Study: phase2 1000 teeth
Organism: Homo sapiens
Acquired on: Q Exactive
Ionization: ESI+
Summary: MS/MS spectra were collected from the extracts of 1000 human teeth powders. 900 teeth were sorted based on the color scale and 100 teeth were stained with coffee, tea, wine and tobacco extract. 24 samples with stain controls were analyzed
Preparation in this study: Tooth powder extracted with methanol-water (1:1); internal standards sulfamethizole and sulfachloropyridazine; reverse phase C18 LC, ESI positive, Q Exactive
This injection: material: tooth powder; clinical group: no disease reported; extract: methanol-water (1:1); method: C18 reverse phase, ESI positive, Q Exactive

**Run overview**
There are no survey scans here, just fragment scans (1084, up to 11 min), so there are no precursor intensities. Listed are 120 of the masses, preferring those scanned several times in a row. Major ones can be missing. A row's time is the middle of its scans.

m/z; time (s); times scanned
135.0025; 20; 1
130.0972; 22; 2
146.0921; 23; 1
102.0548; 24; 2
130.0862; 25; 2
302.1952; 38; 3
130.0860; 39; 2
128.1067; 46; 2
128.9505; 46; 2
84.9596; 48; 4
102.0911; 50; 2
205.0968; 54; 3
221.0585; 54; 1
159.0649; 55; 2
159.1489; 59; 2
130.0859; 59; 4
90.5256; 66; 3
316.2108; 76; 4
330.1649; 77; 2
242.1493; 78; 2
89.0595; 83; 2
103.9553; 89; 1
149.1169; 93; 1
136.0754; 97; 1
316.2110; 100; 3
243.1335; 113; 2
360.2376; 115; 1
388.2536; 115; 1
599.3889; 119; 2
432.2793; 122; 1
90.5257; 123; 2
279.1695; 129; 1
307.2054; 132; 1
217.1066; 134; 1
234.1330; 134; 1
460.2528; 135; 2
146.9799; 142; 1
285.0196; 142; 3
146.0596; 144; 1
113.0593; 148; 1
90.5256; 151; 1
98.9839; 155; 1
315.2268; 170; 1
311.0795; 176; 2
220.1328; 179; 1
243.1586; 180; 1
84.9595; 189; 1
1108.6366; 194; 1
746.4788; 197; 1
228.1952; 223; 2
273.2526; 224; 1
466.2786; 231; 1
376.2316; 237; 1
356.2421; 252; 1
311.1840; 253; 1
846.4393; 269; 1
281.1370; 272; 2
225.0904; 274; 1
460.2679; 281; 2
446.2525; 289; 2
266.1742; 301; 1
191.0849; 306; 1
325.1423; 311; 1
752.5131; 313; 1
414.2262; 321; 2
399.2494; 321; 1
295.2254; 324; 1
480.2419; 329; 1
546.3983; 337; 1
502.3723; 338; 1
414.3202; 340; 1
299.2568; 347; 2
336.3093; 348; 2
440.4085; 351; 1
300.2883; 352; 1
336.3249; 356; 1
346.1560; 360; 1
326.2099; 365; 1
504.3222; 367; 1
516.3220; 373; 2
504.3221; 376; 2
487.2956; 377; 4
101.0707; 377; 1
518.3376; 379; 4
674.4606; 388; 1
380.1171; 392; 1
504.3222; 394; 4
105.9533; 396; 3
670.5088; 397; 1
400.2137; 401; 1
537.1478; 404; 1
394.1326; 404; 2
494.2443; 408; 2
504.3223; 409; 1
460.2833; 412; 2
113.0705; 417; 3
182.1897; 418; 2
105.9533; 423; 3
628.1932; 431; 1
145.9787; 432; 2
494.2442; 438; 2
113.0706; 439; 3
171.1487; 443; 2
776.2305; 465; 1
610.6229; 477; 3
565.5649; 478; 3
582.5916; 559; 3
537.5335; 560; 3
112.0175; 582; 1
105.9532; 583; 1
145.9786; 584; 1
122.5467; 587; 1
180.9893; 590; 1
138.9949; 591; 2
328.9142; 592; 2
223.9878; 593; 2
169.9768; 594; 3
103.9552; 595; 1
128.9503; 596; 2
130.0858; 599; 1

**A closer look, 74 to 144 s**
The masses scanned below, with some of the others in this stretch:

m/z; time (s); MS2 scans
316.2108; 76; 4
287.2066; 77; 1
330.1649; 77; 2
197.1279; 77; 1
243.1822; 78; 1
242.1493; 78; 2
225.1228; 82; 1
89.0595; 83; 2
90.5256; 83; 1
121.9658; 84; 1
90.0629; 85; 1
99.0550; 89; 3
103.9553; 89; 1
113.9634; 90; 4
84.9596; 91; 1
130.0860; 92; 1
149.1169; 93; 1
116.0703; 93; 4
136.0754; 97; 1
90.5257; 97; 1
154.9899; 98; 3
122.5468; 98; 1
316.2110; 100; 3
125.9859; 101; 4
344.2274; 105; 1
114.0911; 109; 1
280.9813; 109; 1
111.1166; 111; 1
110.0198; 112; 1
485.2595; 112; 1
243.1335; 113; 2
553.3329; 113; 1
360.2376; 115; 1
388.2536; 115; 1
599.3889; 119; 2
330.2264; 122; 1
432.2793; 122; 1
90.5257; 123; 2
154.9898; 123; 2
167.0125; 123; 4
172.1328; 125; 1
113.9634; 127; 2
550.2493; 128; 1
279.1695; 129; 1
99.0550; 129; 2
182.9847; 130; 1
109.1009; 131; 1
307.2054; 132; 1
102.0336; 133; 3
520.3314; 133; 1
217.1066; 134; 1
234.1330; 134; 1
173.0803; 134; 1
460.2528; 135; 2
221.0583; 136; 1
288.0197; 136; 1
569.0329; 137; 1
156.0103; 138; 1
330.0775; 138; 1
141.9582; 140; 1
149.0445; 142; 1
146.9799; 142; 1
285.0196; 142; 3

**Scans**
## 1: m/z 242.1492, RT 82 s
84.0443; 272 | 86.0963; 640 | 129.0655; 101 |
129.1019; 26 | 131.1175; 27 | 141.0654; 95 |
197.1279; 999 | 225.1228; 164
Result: [M+H]+ of C11H19N3O3; a weak lead is CC(C)CC1NC(=O)C(CCC(N)=O)NC1=O or something close to it. Estimated probability 0.63. Likely class: Carboxylic acids and derivatives.
Fragment ions:
- m/z 84.0443 C4H6NO+
- m/z 86.0963 C5H12N+
- m/z 129.0655 C5H9N2O2+
- m/z 141.0654 C6H9N2O2+
- m/z 197.1279 C10H17N2O2+
- m/z 225.1228 C11H17N2O3+

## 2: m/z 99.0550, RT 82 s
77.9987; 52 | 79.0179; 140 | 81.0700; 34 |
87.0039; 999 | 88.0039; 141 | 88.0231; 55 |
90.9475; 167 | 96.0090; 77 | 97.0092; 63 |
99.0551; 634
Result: Composition C4H7N2O+; not identified further. This scan alone may not settle the call. Some main peaks are unassigned, so the spectrum may be mixed.

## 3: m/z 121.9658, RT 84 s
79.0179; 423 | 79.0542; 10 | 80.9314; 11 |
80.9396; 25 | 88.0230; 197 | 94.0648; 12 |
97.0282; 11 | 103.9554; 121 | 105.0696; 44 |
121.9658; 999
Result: Losses from the precursor: H2O to 103.9554.

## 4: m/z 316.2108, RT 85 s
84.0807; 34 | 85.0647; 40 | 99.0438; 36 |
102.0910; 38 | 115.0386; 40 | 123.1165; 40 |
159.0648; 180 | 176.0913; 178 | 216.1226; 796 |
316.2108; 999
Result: [M+H]+ of C16H29NO5; best candidate, uncertain: COC(=O)CCC(=O)OCCN1C(C)(C)CC(O)CC1(C)C. Estimated probability 0.66.
Fragment ions:
- m/z 84.0807 C5H10N+
- m/z 85.0647 C5H9O+
- m/z 99.0438 C5H7O2+
- m/z 102.0910 C5H12NO+
- m/z 115.0386 C5H7O3+
- m/z 123.1165 C9H15+
- m/z 159.0648 C7H11O4+
- m/z 176.0913 C7H14NO4+
- m/z 216.1226 C10H18NO4+
- m/z 316.2108 C16H30NO5+ precursor
Candidates for C16H29NO5 [M+H]+, with the chance of each:
- COC(=O)CCC(=O)OCCN1C(C)(C)CC(O)CC1(C)C 0.66
- C=C(CC(=O)OC)OOCCN1C(C)(C)CC(O)CC1(C)C 0.06
- COC(=O)CCC(=O)OCCN1C(C)(C)CCC(O)C1(C)C 0.03
- none of these 0.25

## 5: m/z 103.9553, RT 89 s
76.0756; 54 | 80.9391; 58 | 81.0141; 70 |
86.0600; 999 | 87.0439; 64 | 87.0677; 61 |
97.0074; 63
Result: Unknown.

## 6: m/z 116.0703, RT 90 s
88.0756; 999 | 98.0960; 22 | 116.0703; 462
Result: Ion C5H10NO2+, likely [M+H]+ of C5H9NO2; structure open. Estimated probability 0.87.
Fragment ions:
- m/z 88.0756 C4H10NO+
- m/z 116.0703 C5H10NO2+ precursor

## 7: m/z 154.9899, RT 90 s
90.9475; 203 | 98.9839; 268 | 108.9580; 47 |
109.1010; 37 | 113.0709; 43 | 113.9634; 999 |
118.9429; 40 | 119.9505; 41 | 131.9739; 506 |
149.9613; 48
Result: Likely inorganic or metal-containing ion. Estimated probability 0.80.

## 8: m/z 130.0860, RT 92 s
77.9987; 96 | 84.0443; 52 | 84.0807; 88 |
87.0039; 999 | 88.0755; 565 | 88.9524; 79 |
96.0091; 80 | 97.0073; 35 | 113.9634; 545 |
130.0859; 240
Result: Ion C6H12NO2+, likely [M+H]+ of C6H11NO2; structure open. Some main peaks are unassigned, so the spectrum may be mixed.

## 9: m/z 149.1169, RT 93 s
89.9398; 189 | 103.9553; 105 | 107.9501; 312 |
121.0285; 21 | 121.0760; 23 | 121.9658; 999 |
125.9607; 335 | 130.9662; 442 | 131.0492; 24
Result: Likely inorganic or metal-containing ion. Estimated probability 0.80.

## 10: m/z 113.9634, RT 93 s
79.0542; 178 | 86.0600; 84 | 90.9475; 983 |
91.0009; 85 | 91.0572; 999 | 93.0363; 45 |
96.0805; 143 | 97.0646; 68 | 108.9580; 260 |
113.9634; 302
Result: No confident match or formula.

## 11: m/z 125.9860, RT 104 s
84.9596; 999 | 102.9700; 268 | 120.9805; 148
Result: Reads as calcium adduct ion (CaC3H4NO2+). Estimated probability 0.65.

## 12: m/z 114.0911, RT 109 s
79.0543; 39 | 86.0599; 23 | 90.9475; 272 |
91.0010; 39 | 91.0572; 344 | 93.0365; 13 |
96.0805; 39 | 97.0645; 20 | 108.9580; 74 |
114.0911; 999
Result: Composition C6H12NO+; not identified further.

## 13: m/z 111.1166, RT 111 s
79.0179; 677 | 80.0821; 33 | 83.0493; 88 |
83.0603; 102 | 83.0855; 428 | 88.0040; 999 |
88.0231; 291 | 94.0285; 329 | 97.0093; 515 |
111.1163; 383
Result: Composition C8H15+; not identified further. This scan alone may not settle the call. Some main peaks are unassigned, so the spectrum may be mixed.

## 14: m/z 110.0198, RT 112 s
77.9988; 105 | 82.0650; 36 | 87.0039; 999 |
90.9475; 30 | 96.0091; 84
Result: Likely inorganic or metal-containing ion. This scan alone may not settle the call. Estimated probability 0.90.

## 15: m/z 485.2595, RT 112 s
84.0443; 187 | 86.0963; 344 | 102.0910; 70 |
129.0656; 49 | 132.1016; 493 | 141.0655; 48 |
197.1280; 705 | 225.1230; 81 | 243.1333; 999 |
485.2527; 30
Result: Ion formula probably C22H37N4O8+. Estimated probability 0.90. Likely class: Carboxylic acids and derivatives.
Fragment ions:
- m/z 84.0443 C4H6NO+
- m/z 86.0963 C5H12N+
- m/z 102.0910 C5H12NO+
- m/z 129.0656 C5H9N2O2+
- m/z 132.1016 C6H14NO2+
- m/z 141.0655 C6H9N2O2+
- m/z 197.1280 C10H17N2O2+
- m/z 225.1230 C11H17N2O3+
- m/z 243.1333 C11H19N2O4+

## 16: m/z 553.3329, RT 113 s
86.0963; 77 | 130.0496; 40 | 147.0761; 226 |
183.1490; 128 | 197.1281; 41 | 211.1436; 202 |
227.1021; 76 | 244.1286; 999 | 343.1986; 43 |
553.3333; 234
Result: [M+H]+ of C26H44N6O7; a weak lead is CC(C)CC(N)C(=O)N1CCCC1C(=O)NC(C(=O)N1CCCC1C(=O)NC(CCC(N)=O)C(=O)O)C(C)C or something close to it. Estimated probability 0.52.
Fragment ions:
- m/z 86.0963 C5H12N+
- m/z 130.0496 C5H8NO3+
- m/z 147.0761 C5H11N2O3+
- m/z 183.1490 C10H19N2O+
- m/z 197.1281 C10H17N2O2+
- m/z 211.1436 C11H19N2O2+
- m/z 227.1021 C10H15N2O4+
- m/z 244.1286 C10H18N3O4+
- m/z 553.3333 C26H45N6O7+ precursor

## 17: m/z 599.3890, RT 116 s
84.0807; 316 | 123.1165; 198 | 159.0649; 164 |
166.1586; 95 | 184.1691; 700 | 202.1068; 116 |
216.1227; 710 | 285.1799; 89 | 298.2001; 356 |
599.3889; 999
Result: Ion formula probably C31H55N2O9+. Estimated probability 0.67.
Fragment ions:
- m/z 84.0807 C5H10N+
- m/z 123.1165 C9H15+
- m/z 159.0649 C7H11O4+
- m/z 166.1586 C11H20N+
- m/z 184.1691 C11H22NO+
- m/z 202.1068 C9H16NO4+
- m/z 216.1227 C10H18NO4+
- m/z 285.1799 C14H25N2O4+
- m/z 298.2001 C16H28NO4+
- m/z 599.3889 C31H55N2O9+ precursor

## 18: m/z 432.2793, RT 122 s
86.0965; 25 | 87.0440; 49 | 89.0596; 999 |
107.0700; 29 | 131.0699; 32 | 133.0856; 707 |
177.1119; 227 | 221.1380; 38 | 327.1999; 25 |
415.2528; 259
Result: Likely Nonaethylene glycol, OCCOCCOCCOCCOCCOCCOCCOCCOCCO (C18H38O10, [M+NH4]+). Estimated probability 0.88.
Fragment ions:
- m/z 87.0440 C4H7O2+
- m/z 89.0596 C4H9O2+ from *CCOCCO
- m/z 133.0856 C6H13O3+ from *CCOCCOCCO
- m/z 177.1119 C8H17O4+ from *CCOCCOCCOCCO
- m/z 415.2528 C18H39O10+
Candidates for C18H38O10 [M+NH4]+, with the chance of each:
- Nonaethylene glycol, OCCOCCOCCOCCOCCOCCOCCOCCOCCO 0.88
- none of these 0.12

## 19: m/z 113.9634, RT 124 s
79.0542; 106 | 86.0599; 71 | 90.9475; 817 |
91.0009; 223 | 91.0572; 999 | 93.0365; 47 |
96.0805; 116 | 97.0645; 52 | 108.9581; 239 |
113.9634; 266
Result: Unknown.

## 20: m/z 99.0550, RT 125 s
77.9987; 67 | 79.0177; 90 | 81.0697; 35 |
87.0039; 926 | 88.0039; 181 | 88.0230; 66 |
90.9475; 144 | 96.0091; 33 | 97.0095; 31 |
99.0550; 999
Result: Composition C4H7N2O+; not identified further. This scan alone may not settle the call.

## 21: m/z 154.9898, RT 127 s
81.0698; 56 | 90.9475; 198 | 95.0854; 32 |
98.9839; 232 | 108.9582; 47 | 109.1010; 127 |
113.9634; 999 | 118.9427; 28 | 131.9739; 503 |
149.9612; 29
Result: Likely inorganic or metal-containing ion. Estimated probability 0.80.

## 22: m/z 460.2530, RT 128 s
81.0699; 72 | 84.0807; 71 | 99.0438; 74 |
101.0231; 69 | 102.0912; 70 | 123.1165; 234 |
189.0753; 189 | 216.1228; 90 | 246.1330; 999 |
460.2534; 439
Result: Ion C22H38NO9+, likely [M+H]+ of C22H37NO9; structure open. Estimated probability 0.87.
Fragment ions:
- m/z 81.0699 C6H9+
- m/z 84.0807 C5H10N+
- m/z 99.0438 C5H7O2+
- m/z 101.0231 C4H5O3+
- m/z 102.0912 C5H12NO+
- m/z 123.1165 C9H15+
- m/z 189.0753 C8H13O5+
- m/z 216.1228 C10H18NO4+
- m/z 246.1330 C11H20NO5+
- m/z 460.2534 C22H38NO9+ precursor
Candidates for C22H37NO9 [M+H]+, with the chance of each:
- COC(=O)CCC(=O)OC1CC(C)(C)N(CCOC(=O)CCC(=O)OCCO)C(C)(C)C1 (in silico) 0.20
- none of these 0.80

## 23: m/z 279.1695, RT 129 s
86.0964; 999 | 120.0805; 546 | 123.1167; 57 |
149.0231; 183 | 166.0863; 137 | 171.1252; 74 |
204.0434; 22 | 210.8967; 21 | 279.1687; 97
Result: [M+H]+ of C15H22N2O3; a weak lead is H-Leu-Phe-OH, CC(C)CC(N)C(=O)NC(Cc1ccccc1)C(=O)O or something close to it. Estimated probability 0.51.
Fragment ions:
- m/z 86.0964 C5H12N+
- m/z 120.0805 C8H10N+
- m/z 123.1167 C9H15+
- m/z 149.0231 C8H5O3+
- m/z 166.0863 C9H12NO2+
- m/z 279.1687 C15H23N2O3+ precursor

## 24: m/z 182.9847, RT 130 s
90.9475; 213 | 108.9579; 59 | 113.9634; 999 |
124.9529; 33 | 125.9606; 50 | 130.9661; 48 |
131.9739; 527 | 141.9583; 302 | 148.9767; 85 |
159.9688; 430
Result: Reads as iron adduct ion (FeC5H7N2O2+). Estimated probability 0.91.

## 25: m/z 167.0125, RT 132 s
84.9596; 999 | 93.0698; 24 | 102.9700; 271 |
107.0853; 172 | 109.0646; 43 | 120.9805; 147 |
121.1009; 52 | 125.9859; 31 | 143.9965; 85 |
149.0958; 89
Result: Likely inorganic or metal-containing ion. Estimated probability 0.80.

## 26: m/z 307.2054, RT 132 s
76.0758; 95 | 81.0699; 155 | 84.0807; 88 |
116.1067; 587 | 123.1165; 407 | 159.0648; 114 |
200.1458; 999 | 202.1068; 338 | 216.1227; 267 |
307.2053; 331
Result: By mass alone: 123.1165 C9H15+, 84.0807 C5H10N+, 81.0699 C6H9+, 76.0758 C3H10NO+.

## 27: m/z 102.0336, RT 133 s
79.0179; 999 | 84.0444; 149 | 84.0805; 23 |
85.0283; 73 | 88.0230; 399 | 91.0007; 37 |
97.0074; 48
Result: No confident match or formula.

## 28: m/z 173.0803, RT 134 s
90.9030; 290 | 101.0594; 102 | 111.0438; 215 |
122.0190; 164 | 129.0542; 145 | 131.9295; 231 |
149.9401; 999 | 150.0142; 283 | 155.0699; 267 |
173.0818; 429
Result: Composition C8H13O4+; not identified further. Possibly formed in the source. Some main peaks are unassigned, so the spectrum may be mixed.

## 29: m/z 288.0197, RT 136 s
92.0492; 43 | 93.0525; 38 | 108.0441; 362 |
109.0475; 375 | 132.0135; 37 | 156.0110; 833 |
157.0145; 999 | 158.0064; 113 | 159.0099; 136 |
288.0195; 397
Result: [M+H]+ of C10H10ClN3O3S; best candidate, uncertain: Cc1onc(NS(=O)(=O)c2ccc(N)cc2)c1Cl. Estimated probability 0.65.
Fragment ions:
- m/z 92.0492 C6H6N+
- m/z 108.0441 C6H6NO+
- m/z 156.0110 C6H6NO2S+
- m/z 159.0099 C6H7O3S+
- m/z 288.0195 C10H11ClN3O3S+ precursor
Candidates for C10H10ClN3O3S [M+H]+, with the chance of each:
- Cc1onc(NS(=O)(=O)c2ccc(N)cc2)c1Cl 0.65
- none of these 0.35

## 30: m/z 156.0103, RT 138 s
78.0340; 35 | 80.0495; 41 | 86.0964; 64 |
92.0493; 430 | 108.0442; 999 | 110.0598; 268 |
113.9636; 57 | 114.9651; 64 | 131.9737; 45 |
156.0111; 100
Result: Likely Sulfanilic acid, Nc1ccc(S(=O)(=O)O)cc1 (C6H7NO3S, [M+H-H2O]+). Estimated probability 0.83.
Fragment ions:
- m/z 80.0495 C5H6N+
- m/z 92.0493 C6H6N+ from *c1ccc(N)cc1
- m/z 108.0442 C6H6NO+
- m/z 113.9636 C3NO2S+
- m/z 156.0111 C6H6NO2S+ precursor
Candidates for C6H7NO3S [M+H-H2O]+, with the chance of each:
- Sulfanilic acid, Nc1ccc(S(=O)(=O)O)cc1 0.83
- none of these 0.17

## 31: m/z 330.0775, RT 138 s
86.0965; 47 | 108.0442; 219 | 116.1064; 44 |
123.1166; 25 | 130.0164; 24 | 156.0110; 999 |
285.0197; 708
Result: Candidate ion formulas, none certain: C9H20N3O6S2+, score 0.21; C17H16NO4S+, score 0.13. Losses from the precursor: C2H7N to 285.0197. By mass alone: 108.0442 C6H6NO+.

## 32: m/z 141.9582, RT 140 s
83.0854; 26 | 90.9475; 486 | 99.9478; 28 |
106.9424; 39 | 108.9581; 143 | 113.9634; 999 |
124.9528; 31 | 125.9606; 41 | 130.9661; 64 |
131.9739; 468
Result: Likely inorganic or metal-containing ion. Estimated probability 0.80.

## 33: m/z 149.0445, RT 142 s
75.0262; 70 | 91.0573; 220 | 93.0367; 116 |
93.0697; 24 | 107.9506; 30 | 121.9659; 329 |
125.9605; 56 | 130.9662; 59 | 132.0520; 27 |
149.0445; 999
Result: Unknown.

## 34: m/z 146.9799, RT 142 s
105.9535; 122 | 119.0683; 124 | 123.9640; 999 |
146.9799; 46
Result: Likely inorganic or metal-containing ion. Estimated probability 0.65.

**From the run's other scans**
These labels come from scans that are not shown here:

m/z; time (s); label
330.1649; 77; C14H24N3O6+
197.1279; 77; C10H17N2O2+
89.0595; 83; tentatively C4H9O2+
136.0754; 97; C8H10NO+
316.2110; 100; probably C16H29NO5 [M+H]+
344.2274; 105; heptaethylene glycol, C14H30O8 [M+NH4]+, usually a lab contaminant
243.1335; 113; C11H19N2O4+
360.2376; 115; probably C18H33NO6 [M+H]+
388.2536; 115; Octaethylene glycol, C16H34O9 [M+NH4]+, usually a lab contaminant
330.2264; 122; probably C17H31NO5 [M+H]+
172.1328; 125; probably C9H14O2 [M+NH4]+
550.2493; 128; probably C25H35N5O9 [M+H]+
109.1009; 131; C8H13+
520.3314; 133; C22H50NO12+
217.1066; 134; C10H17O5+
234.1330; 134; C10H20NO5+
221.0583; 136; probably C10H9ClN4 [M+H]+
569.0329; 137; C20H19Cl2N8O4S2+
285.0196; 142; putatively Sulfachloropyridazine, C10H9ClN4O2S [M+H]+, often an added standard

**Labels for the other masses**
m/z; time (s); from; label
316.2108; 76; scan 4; tentatively COC(=O)CCC(=O)OCCN1C(C)(C)CC(O)CC1(C)C, C16H29NO5 [M+H]+, usually a lab contaminant
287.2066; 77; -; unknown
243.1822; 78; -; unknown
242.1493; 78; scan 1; tentatively CC(C)CC1NC(=O)C(CCC(N)=O)NC1=O or an isomer, C11H19N3O3 [M+H]+
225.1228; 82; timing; probably [M+H-NH3]+ of the molecule that gives 242.1493 (tentatively CC(C)CC1NC(=O)C(CCC(N)=O)NC1=O or an isomer)
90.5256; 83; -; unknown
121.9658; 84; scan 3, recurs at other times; unknown (perhaps background, or a peak's tail)
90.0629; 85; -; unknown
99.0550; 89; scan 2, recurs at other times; probably C4H7N2O+ (the spectrum may be mixed) (perhaps background, or a peak's tail)
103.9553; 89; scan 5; unknown
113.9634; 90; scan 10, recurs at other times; unknown (perhaps background, or a peak's tail)
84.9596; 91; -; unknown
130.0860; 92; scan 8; probably C6H11NO2 [M+H]+ (the spectrum may be mixed)
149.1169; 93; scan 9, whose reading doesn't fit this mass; unknown
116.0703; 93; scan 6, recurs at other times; probably C5H9NO2 [M+H]+ (perhaps background, or a peak's tail)
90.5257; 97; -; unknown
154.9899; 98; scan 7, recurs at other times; probably an inorganic or metal-containing ion (perhaps background, or a peak's tail)
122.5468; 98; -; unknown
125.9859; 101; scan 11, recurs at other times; probably a calcium adduct ion (perhaps background, or a peak's tail)
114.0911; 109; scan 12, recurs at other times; probably C6H12NO+ (perhaps background, or a peak's tail)
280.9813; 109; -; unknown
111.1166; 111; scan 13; probably C8H15+ (the spectrum may be mixed)
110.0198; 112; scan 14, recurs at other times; probably an inorganic or metal-containing ion (perhaps background, or a peak's tail)
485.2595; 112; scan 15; tentatively C22H37N4O8+
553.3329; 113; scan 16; tentatively CC(C)CC(N)C(=O)N1CCCC1C(=O)NC(C(=O)N1CCCC1C(=O)NC(CCC(N)=O)C(=O)O)C(C)C or an isomer, C26H44N6O7 [M+H]+
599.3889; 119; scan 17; tentatively C31H55N2O9+
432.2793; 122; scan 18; likely Nonaethylene glycol, C18H38O10 [M+NH4]+, usually a lab contaminant
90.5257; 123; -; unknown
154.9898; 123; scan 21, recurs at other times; probably an inorganic or metal-containing ion (perhaps background, or a peak's tail)
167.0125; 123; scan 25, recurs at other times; probably an inorganic or metal-containing ion (perhaps background, or a peak's tail)
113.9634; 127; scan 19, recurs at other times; unknown (perhaps background, or a peak's tail)
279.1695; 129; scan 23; tentatively H-Leu-Phe-OH or an isomer, C15H22N2O3 [M+H]+
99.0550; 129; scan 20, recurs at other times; probably C4H7N2O+ (perhaps background, or a peak's tail)
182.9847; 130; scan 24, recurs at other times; probably an iron adduct ion (perhaps background, or a peak's tail)
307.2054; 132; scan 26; unknown
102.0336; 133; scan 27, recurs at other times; unknown (perhaps background, or a peak's tail)
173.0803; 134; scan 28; probably C8H13O4+ (the spectrum may be mixed)
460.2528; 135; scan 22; probably C22H37NO9 [M+H]+
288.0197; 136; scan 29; tentatively Cc1onc(NS(=O)(=O)c2ccc(N)cc2)c1Cl, C10H10ClN3O3S [M+H]+, often an added standard
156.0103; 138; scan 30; likely Sulfanilic acid, C6H7NO3S [M+H-H2O]+, usually a lab contaminant
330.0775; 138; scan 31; unknown
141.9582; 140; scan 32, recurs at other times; probably an inorganic or metal-containing ion (perhaps background, or a peak's tail)
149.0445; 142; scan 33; unknown
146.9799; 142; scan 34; probably an inorganic or metal-containing ion

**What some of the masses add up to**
- At 78 s, 2 masses probably come from one molecule, tentatively CC(C)CC1NC(=O)C(CCC(N)=O)NC1=O or an isomer (C11H19N3O3): 242.1493 [M+H]+ and 225.1228 [M+H-NH3]+.